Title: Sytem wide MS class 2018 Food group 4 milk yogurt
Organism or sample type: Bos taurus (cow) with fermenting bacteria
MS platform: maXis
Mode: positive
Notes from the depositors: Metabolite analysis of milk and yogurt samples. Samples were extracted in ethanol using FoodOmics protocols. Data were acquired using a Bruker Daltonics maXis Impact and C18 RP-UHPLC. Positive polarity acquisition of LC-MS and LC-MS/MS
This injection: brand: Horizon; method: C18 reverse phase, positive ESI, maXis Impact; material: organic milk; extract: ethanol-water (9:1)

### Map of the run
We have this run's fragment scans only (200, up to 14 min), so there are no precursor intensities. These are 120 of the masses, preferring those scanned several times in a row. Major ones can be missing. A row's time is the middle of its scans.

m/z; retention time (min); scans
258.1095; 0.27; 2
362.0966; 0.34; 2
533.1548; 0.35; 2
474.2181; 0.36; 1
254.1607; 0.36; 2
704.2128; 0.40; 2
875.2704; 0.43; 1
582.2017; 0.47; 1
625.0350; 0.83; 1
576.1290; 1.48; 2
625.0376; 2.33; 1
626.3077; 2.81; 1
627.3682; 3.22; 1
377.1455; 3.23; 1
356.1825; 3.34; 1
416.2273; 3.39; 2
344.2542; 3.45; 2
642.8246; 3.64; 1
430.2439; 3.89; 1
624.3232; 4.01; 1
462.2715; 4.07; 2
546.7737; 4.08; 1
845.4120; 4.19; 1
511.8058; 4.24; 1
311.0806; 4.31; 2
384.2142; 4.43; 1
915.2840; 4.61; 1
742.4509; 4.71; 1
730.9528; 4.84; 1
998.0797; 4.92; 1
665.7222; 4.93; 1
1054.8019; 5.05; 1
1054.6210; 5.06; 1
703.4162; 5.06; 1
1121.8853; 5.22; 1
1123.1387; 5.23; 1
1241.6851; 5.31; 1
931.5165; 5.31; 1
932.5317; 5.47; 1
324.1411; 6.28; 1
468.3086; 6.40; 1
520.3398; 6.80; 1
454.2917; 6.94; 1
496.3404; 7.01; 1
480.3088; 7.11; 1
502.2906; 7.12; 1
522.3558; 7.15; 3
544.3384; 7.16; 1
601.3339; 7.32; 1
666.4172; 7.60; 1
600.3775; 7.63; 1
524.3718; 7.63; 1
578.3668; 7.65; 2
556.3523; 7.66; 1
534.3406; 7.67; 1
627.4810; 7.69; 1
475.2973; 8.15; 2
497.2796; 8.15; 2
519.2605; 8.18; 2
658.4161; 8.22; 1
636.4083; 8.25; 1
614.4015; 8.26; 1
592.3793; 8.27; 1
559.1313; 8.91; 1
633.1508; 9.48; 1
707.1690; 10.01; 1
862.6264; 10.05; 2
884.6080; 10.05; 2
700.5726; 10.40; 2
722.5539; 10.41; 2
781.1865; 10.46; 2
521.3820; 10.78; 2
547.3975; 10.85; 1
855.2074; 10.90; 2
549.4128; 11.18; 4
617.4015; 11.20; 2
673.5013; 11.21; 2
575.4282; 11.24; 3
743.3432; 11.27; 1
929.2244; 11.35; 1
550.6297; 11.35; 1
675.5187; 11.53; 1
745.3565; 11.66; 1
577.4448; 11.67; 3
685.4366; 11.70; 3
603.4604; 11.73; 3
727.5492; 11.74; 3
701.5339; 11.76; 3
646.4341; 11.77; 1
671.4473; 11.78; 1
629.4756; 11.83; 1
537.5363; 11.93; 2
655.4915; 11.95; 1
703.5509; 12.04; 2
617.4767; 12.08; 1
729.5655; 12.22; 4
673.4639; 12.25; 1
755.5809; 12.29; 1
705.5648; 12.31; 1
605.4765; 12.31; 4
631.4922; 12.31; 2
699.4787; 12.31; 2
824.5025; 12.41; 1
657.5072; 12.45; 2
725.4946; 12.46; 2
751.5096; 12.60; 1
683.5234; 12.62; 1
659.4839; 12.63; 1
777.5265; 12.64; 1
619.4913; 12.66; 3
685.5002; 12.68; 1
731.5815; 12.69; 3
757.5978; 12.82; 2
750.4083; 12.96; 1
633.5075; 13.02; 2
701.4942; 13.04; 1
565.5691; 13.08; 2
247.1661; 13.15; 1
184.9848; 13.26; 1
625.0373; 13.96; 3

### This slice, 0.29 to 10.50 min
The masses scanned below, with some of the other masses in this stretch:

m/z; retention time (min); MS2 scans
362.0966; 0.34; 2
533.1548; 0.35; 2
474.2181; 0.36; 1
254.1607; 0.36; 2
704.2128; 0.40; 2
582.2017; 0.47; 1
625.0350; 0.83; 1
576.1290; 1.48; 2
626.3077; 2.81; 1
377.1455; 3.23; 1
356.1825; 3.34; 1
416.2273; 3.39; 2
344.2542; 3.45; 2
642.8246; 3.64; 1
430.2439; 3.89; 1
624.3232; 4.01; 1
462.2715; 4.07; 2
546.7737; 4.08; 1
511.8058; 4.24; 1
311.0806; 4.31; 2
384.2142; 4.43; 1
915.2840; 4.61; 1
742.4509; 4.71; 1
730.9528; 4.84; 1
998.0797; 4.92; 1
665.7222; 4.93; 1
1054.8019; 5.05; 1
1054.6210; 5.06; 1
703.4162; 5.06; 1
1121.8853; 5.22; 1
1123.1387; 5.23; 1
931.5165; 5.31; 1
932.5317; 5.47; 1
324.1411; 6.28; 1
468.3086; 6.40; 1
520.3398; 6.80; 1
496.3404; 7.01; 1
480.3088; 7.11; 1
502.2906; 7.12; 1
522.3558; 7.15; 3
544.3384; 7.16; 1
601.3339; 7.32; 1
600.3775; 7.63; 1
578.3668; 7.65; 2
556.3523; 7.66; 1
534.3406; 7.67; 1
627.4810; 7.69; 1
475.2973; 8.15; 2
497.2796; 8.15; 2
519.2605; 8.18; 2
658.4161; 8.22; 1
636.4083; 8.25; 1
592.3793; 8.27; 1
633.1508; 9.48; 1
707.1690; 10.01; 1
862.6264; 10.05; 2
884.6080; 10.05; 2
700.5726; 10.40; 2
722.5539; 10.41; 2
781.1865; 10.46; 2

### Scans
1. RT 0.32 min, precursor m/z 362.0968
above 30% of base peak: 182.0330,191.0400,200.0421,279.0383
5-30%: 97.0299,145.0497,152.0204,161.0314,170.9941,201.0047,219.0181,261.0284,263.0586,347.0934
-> Losses from the precursor: C6H12O6 to 182.0330. Formula: undetermined. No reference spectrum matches.

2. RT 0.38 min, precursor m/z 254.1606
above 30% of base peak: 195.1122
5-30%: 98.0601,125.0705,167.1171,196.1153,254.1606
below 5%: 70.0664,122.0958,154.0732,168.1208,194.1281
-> [M+H]+ of C11H19N5O2; a weak lead is Verpacamide A, NC(N)=NCCCC1NC(=O)C2CCCN2C1=O or something close to it. Estimated probability 0.68.
Assigned peaks:
98.0601 C5H8NO+
125.0705 C6H9N2O+
167.1171 C9H15N2O+ (loss of C2H5N3O)
194.1281 C10H16N3O+ (loss of CH4N2O)
195.1122 C10H15N2O2+ (loss of CH5N3)
254.1606 precursor

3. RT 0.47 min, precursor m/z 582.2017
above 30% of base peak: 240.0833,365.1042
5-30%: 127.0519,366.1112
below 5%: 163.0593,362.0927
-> Formula candidates: C21H37NNaO16+ 0.64. The first would be C21H37NO16 as [M+Na]+. If C21H37NNaO16+: assigned ions: 365.1042 C12H22NaO11+, 362.0927 C10H20NO13+, 240.0833 C9H15NNaO5+, 163.0593 C6H11O5+. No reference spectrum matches.

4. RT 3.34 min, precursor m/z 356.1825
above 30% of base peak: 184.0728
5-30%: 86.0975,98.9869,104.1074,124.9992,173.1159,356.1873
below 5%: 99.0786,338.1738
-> Probably LPC 6:0, C14H30NO7P, as [M+H]+. Estimated probability 0.75.
Assigned peaks:
104.1074 C5H14NO+
124.9992 C2H6O4P+
184.0728 C5H15NO4P+
338.1738 C14H29NO6P+ (loss of H2O)

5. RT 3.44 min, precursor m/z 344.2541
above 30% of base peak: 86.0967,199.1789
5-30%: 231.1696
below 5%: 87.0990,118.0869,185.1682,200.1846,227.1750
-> Ion C17H34N3O4+, likely [M+H]+ of C17H33N3O4; structure open. Estimated probability 0.98.
Candidates for C17H33N3O4 [M+H]+, with the chance of each:
0.18 Ile-Ile-Val, CCC(C)C(N)C(=O)NC(C(=O)NC(C(=O)O)C(C)C)C(C)CC
0.07 Leu-Ile-Val, CCC(C)C(NC(=O)C(N)CC(C)C)C(=O)NC(C(=O)O)C(C)C
0.07 Ile-Leu-Val, CCC(C)C(N)C(=O)NC(CC(C)C)C(=O)NC(C(=O)O)C(C)C
0.05 Leu-Leu-Val, CC(C)CC(N)C(=O)NC(CC(C)C)C(=O)NC(C(=O)O)C(C)C
0.63 something else
Assigned peaks:
86.0967 C5H12N+
231.1696 C11H23N2O3+

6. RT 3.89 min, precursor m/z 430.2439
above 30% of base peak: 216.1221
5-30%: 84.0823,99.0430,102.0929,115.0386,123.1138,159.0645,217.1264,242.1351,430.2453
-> [M+H]+ of C21H35NO8, probably COC(=O)CCC(=O)OCCN1C(C)(C)CC(OC(=O)CCC(=O)OC)CC1(C)C. Estimated probability 0.78.
Candidates for C21H35NO8 [M+H]+, with the chance of each:
0.78 COC(=O)CCC(=O)OCCN1C(C)(C)CC(OC(=O)CCC(=O)OC)CC1(C)C
0.22 something else
Assigned peaks:
99.0430 C5H7O2+
115.0386 C5H7O3+ (piece *C(=O)CCC(=O)OC)
159.0645 C7H11O4+ (piece *CCOC(=O)CCC(=O)OC)
216.1221 C10H18NO4+
430.2453 precursor

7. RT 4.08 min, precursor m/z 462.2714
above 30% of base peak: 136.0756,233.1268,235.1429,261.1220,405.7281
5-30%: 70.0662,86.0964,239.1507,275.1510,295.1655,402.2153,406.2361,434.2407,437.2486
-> Losses from the precursor: C2H4 to 434.2407. Fragments with one fitting formula: 136.0756 C8H10NO+, 86.0964 C5H12N+. Commonly read as 136.0756 (tyrosine immonium), 86.0964 (leucine or isoleucine immonium), though other structures fit. Formula: undetermined. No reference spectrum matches.

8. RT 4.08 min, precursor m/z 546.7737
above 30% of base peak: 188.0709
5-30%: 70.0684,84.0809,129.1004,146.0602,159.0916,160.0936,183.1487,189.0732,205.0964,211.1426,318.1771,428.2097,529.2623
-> Fragments with one fitting formula: 159.0916 C10H11N2+, 84.0809 C5H10N+. Commonly read as 159.0916 (tryptophan immonium), though other structures fit. Formula: undetermined. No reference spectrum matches.

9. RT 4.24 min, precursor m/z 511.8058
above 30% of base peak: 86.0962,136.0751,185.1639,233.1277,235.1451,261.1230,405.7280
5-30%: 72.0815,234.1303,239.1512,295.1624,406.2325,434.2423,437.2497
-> Fragments with one fitting formula: 86.0962 C5H12N+, 72.0815 C4H10N+. Commonly read as 86.0962 (leucine or isoleucine immonium), though other structures fit. Formula: undetermined. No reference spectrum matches.

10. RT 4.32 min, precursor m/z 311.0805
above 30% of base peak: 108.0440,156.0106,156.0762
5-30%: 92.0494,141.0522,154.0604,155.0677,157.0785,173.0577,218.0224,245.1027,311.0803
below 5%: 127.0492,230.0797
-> [M+H]+ of C12H14N4O4S, probably Sulfadimethoxine, COc1cc(NS(=O)(=O)c2ccc(N)cc2)nc(OC)n1. Estimated probability 0.79. Likely class: Benzene and substituted derivatives.
Candidates for C12H14N4O4S [M+H]+, with the chance of each:
0.79 Sulfadimethoxine, COc1cc(NS(=O)(=O)c2ccc(N)cc2)nc(OC)n1
0.09 sulphamoprine, COc1cc(OC)nc(NS(=O)(=O)c2ccc(N)cc2)n1
0.05 Sulfadoxine, COc1ncnc(NS(=O)(=O)c2ccc(N)cc2)c1OC
0.07 something else
Assigned peaks:
92.0494 C6H6N+ (piece *c1ccc(N)cc1)
108.0440 C6H6NO+
154.0604 C6H8N3O2+ (piece *Nc1cc(OC)nc(OC)n1)
156.0106 C6H6NO2S+ (piece *S(=O)(=O)c1ccc(N)cc1)
156.0762 C6H10N3O2+ (piece *Nc1cc(OC)nc(OC)n1)
218.0224 C6H8N3O4S+ (piece *S(=O)(=O)Nc1cc(OC)nc(OC)n1)
245.1027 C12H13N4O2+ (loss of H2O2S)
311.0803 precursor

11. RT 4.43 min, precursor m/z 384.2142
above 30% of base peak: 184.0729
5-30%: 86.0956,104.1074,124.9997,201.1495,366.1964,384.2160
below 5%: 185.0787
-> A weak lead: LPC 8:0, C16H34NO7P, [M+H]+. Estimated probability 0.61.
Assigned peaks:
86.0956 C5H12N+
104.1074 C5H14NO+
124.9997 C2H6O4P+
184.0729 C5H15NO4P+
384.2160 precursor

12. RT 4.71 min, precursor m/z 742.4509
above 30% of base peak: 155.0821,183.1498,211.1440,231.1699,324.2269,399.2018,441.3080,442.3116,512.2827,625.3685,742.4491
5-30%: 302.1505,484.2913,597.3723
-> [M+H]+ of C38H59N7O8; a weak lead is CCC(C)C(NC(=O)C(NC(=O)C1CCCN1C(=O)C(Cc1ccccc1)NC(=O)C1CCCN1C(=O)CN)C(C)CC)C(=O)NC(C(=O)O)C(C)C or something close to it. Estimated probability 0.52.
Candidates for C38H59N7O8 [M+H]+, with the chance of each:
0.42 CCC(C)C(NC(=O)C(NC(=O)C1CCCN1C(=O)C(Cc1ccccc1)NC(=O)C1CCCN1C(=O)CN)C(C)CC)C(=O)NC(C(=O)O)C(C)C
0.12 CCC(C)C(NC(=O)C1CCCN1C(=O)C(Cc1ccccc1)NC(=O)C1CCCN1C(=O)CN)C(=O)NC(CC(C)C)C(=O)NC(C(=O)O)C(C)C
0.46 something else
Assigned peaks:
155.0821 C7H11N2O2+
183.1498 C10H19N2O+
211.1440 C11H19N2O2+
231.1699 C11H23N2O3+
302.1505 C16H20N3O3+
324.2269 C17H30N3O3+
512.2827 C22H38N7O7+
625.3685 C33H49N6O6+
742.4491 precursor

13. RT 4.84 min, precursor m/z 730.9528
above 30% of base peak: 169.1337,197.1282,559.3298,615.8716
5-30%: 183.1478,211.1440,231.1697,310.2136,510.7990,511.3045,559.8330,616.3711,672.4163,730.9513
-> Fragments with one fitting formula: 169.1337 C9H17N2O+. Formula: undetermined. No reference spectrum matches.

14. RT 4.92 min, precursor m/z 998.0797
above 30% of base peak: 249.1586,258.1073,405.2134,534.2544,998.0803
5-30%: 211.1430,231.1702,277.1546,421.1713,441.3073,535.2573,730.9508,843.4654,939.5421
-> Formula: undetermined. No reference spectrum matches.

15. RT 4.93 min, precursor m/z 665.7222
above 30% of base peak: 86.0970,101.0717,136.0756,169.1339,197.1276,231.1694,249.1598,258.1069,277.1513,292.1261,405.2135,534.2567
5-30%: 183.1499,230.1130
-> Fragments with one fitting formula: 169.1339 C9H17N2O+, 136.0756 C8H10NO+, 101.0717 C4H9N2O+, 86.0970 C5H12N+. Commonly read as 136.0756 (tyrosine immonium), 86.0970 (leucine or isoleucine immonium), though other structures fit. Formula: undetermined. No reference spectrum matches.

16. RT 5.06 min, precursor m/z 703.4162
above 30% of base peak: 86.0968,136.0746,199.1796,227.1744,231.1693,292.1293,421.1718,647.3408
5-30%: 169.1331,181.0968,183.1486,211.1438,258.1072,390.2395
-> Fragments with one fitting formula: 86.0968 C5H12N+. Commonly read as 86.0968 (leucine or isoleucine immonium), though other structures fit. Formula: undetermined. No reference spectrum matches.

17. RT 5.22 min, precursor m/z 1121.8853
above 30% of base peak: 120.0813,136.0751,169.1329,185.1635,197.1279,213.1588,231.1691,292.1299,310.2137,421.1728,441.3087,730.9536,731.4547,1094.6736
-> Fragments with one fitting formula: 120.0813 C8H10N+. Commonly read as 120.0813 (phenylalanine immonium), though other structures fit. Formula: undetermined. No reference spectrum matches.

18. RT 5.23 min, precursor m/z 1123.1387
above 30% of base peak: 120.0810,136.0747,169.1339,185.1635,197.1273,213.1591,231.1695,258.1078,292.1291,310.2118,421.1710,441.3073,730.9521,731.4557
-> Fragments with one fitting formula: 169.1339 C9H17N2O+, 120.0810 C8H10N+. Commonly read as 120.0810 (phenylalanine immonium), though other structures fit. Formula: undetermined. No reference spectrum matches.

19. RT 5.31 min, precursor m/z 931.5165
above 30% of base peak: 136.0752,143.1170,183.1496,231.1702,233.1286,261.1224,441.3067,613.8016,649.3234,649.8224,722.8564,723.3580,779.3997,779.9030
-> Formula: undetermined. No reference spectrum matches.

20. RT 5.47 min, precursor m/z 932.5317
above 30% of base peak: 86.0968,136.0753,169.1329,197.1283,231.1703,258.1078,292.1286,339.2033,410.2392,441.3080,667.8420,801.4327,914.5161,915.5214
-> Fragments with one fitting formula: 86.0968 C5H12N+. Commonly read as 86.0968 (leucine or isoleucine immonium), though other structures fit. Formula: undetermined. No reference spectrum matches.

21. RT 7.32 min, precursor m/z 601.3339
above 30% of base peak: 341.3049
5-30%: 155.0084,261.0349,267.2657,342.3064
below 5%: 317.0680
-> Probably LPI 18:0, C27H53O12P, as [M+H]+. This scan alone may not settle the call. Estimated probability 0.75.
Assigned peaks:
341.3049 C21H41O3+

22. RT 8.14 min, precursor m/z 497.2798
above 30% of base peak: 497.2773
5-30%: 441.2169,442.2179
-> Ion C28H43NaO4P+, likely [M+Na]+ of C28H43O4P; structure open. Estimated probability 0.84. Likely class: Organic phosphoric acids and derivatives. This ion alone may not settle the call.
Assigned peaks:
441.2169 C24H35NaO4P+ (loss of C4H8)
497.2773 precursor

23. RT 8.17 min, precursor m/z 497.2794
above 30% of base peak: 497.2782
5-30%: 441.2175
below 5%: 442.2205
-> Ion C28H43NaO4P+, likely [M+Na]+ of C28H43O4P; structure open. This ion alone may not settle the call. Estimated probability 0.84.
Assigned peaks:
441.2175 C24H35NaO4P+ (loss of C4H8)
497.2782 precursor

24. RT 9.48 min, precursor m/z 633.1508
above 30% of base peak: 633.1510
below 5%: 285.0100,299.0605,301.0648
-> Reads as siloxane background ion. This scan alone may not settle the call. Estimated probability 0.93.

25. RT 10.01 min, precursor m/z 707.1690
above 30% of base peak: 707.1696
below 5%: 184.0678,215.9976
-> Reads as siloxane background ion. This scan alone may not settle the call. Estimated probability 0.93.

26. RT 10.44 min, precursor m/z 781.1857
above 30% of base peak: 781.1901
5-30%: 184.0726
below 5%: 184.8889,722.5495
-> Reads as siloxane background ion. This scan alone may not settle the call. Estimated probability 0.93.

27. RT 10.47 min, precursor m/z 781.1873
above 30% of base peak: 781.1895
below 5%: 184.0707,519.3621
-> Reads as siloxane background ion. This scan alone may not settle the call. Estimated probability 0.93.

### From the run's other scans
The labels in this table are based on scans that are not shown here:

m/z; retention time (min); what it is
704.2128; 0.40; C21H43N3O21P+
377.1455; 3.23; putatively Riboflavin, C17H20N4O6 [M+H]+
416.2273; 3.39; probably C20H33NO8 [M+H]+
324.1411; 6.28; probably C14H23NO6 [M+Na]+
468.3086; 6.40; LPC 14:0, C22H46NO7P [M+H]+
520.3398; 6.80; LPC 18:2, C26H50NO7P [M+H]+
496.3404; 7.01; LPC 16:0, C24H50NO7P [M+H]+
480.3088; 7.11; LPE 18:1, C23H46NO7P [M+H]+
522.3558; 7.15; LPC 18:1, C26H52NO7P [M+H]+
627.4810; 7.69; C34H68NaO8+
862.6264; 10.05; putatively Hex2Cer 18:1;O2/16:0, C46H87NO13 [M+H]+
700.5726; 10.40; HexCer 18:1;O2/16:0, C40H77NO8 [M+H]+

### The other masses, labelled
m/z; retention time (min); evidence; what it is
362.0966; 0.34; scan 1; no label
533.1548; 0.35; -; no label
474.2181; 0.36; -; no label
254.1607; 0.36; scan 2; tentatively Verpacamide A or an isomer, C11H19N5O2 [M+H]+
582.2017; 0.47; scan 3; no label
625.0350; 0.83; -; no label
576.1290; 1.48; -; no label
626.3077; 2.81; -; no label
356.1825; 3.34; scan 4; likely LPC 6:0, C14H30NO7P [M+H]+
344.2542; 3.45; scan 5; probably C17H33N3O4 [M+H]+
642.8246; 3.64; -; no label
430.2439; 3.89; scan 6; likely COC(=O)CCC(=O)OCCN1C(C)(C)CC(OC(=O)CCC(=O)OC)CC1(C)C, C21H35NO8 [M+H]+, usually a lab contaminant
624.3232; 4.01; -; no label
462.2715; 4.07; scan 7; no label
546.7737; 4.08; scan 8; no label
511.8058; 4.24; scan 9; no label
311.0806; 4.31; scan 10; likely Sulfadimethoxine, C12H14N4O4S [M+H]+, often an added standard
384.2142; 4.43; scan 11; tentatively LPC 8:0, C16H34NO7P [M+H]+
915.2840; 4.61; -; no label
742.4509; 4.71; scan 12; tentatively CCC(C)C(NC(=O)C(NC(=O)C1CCCN1C(=O)C(Cc1ccccc1)NC(=O)C1CCCN1C(=O)CN)C(C)CC)C(=O)NC(C(=O)O)C(C)C or an isomer, C38H59N7O8 [M+H]+
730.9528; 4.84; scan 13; no label
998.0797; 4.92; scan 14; no label
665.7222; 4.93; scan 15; no label
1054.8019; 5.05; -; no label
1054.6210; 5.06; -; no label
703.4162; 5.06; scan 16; no label
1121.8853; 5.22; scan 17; no label
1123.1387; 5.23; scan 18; no label
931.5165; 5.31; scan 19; no label
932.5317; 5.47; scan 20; no label
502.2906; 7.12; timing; probably [M+Na]+ of the molecule that gives 480.3088 (LPE 18:1)
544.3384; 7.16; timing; probably [M+Na]+ of the molecule that gives 522.3558 (LPC 18:1)
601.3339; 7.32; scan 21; likely LPI 18:0, C27H53O12P [M+H]+
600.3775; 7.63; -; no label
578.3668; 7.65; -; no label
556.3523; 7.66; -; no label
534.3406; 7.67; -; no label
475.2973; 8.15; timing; probably [M+H]+ of the molecule that gives 497.2796 (C28H43O4P)
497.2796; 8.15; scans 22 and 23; probably C28H43O4P [M+Na]+
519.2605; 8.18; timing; probably [M+2Na-H]+ of the molecule that gives 497.2796 (C28H43O4P)
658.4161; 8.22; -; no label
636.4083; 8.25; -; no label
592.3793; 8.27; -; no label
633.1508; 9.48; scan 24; probably a siloxane background ion
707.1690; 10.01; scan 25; probably a siloxane background ion
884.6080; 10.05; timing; probably [M+Na]+ of the molecule that gives 862.6264 (putatively Hex2Cer 18:1;O2/16:0)
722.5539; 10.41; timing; probably [M+Na]+ of the molecule that gives 700.5726 (HexCer 18:1;O2/16:0)
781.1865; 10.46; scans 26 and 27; probably a siloxane background ion

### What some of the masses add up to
- At 7.11 min, 2 masses probably come from one molecule, LPE 18:1 (C23H46NO7P): 480.3088 [M+H]+ and 502.2906 [M+Na]+.
- At 7.15 min, 2 masses probably come from one molecule, LPC 18:1 (C26H52NO7P): 522.3558 [M+H]+ and 544.3384 [M+Na]+.
- At 8.15 min, 3 masses probably come from one molecule, C28H43O4P: 497.2796 [M+Na]+, 475.2973 [M+H]+ and 519.2605 [M+2Na-H]+.
- At 10.05 min, 2 masses probably come from one molecule, putatively Hex2Cer 18:1;O2/16:0 (C46H87NO13): 862.6264 [M+H]+ and 884.6080 [M+Na]+.
- At 10.40 min, 2 masses probably come from one molecule, HexCer 18:1;O2/16:0 (C40H77NO8): 700.5726 [M+H]+ and 722.5539 [M+Na]+.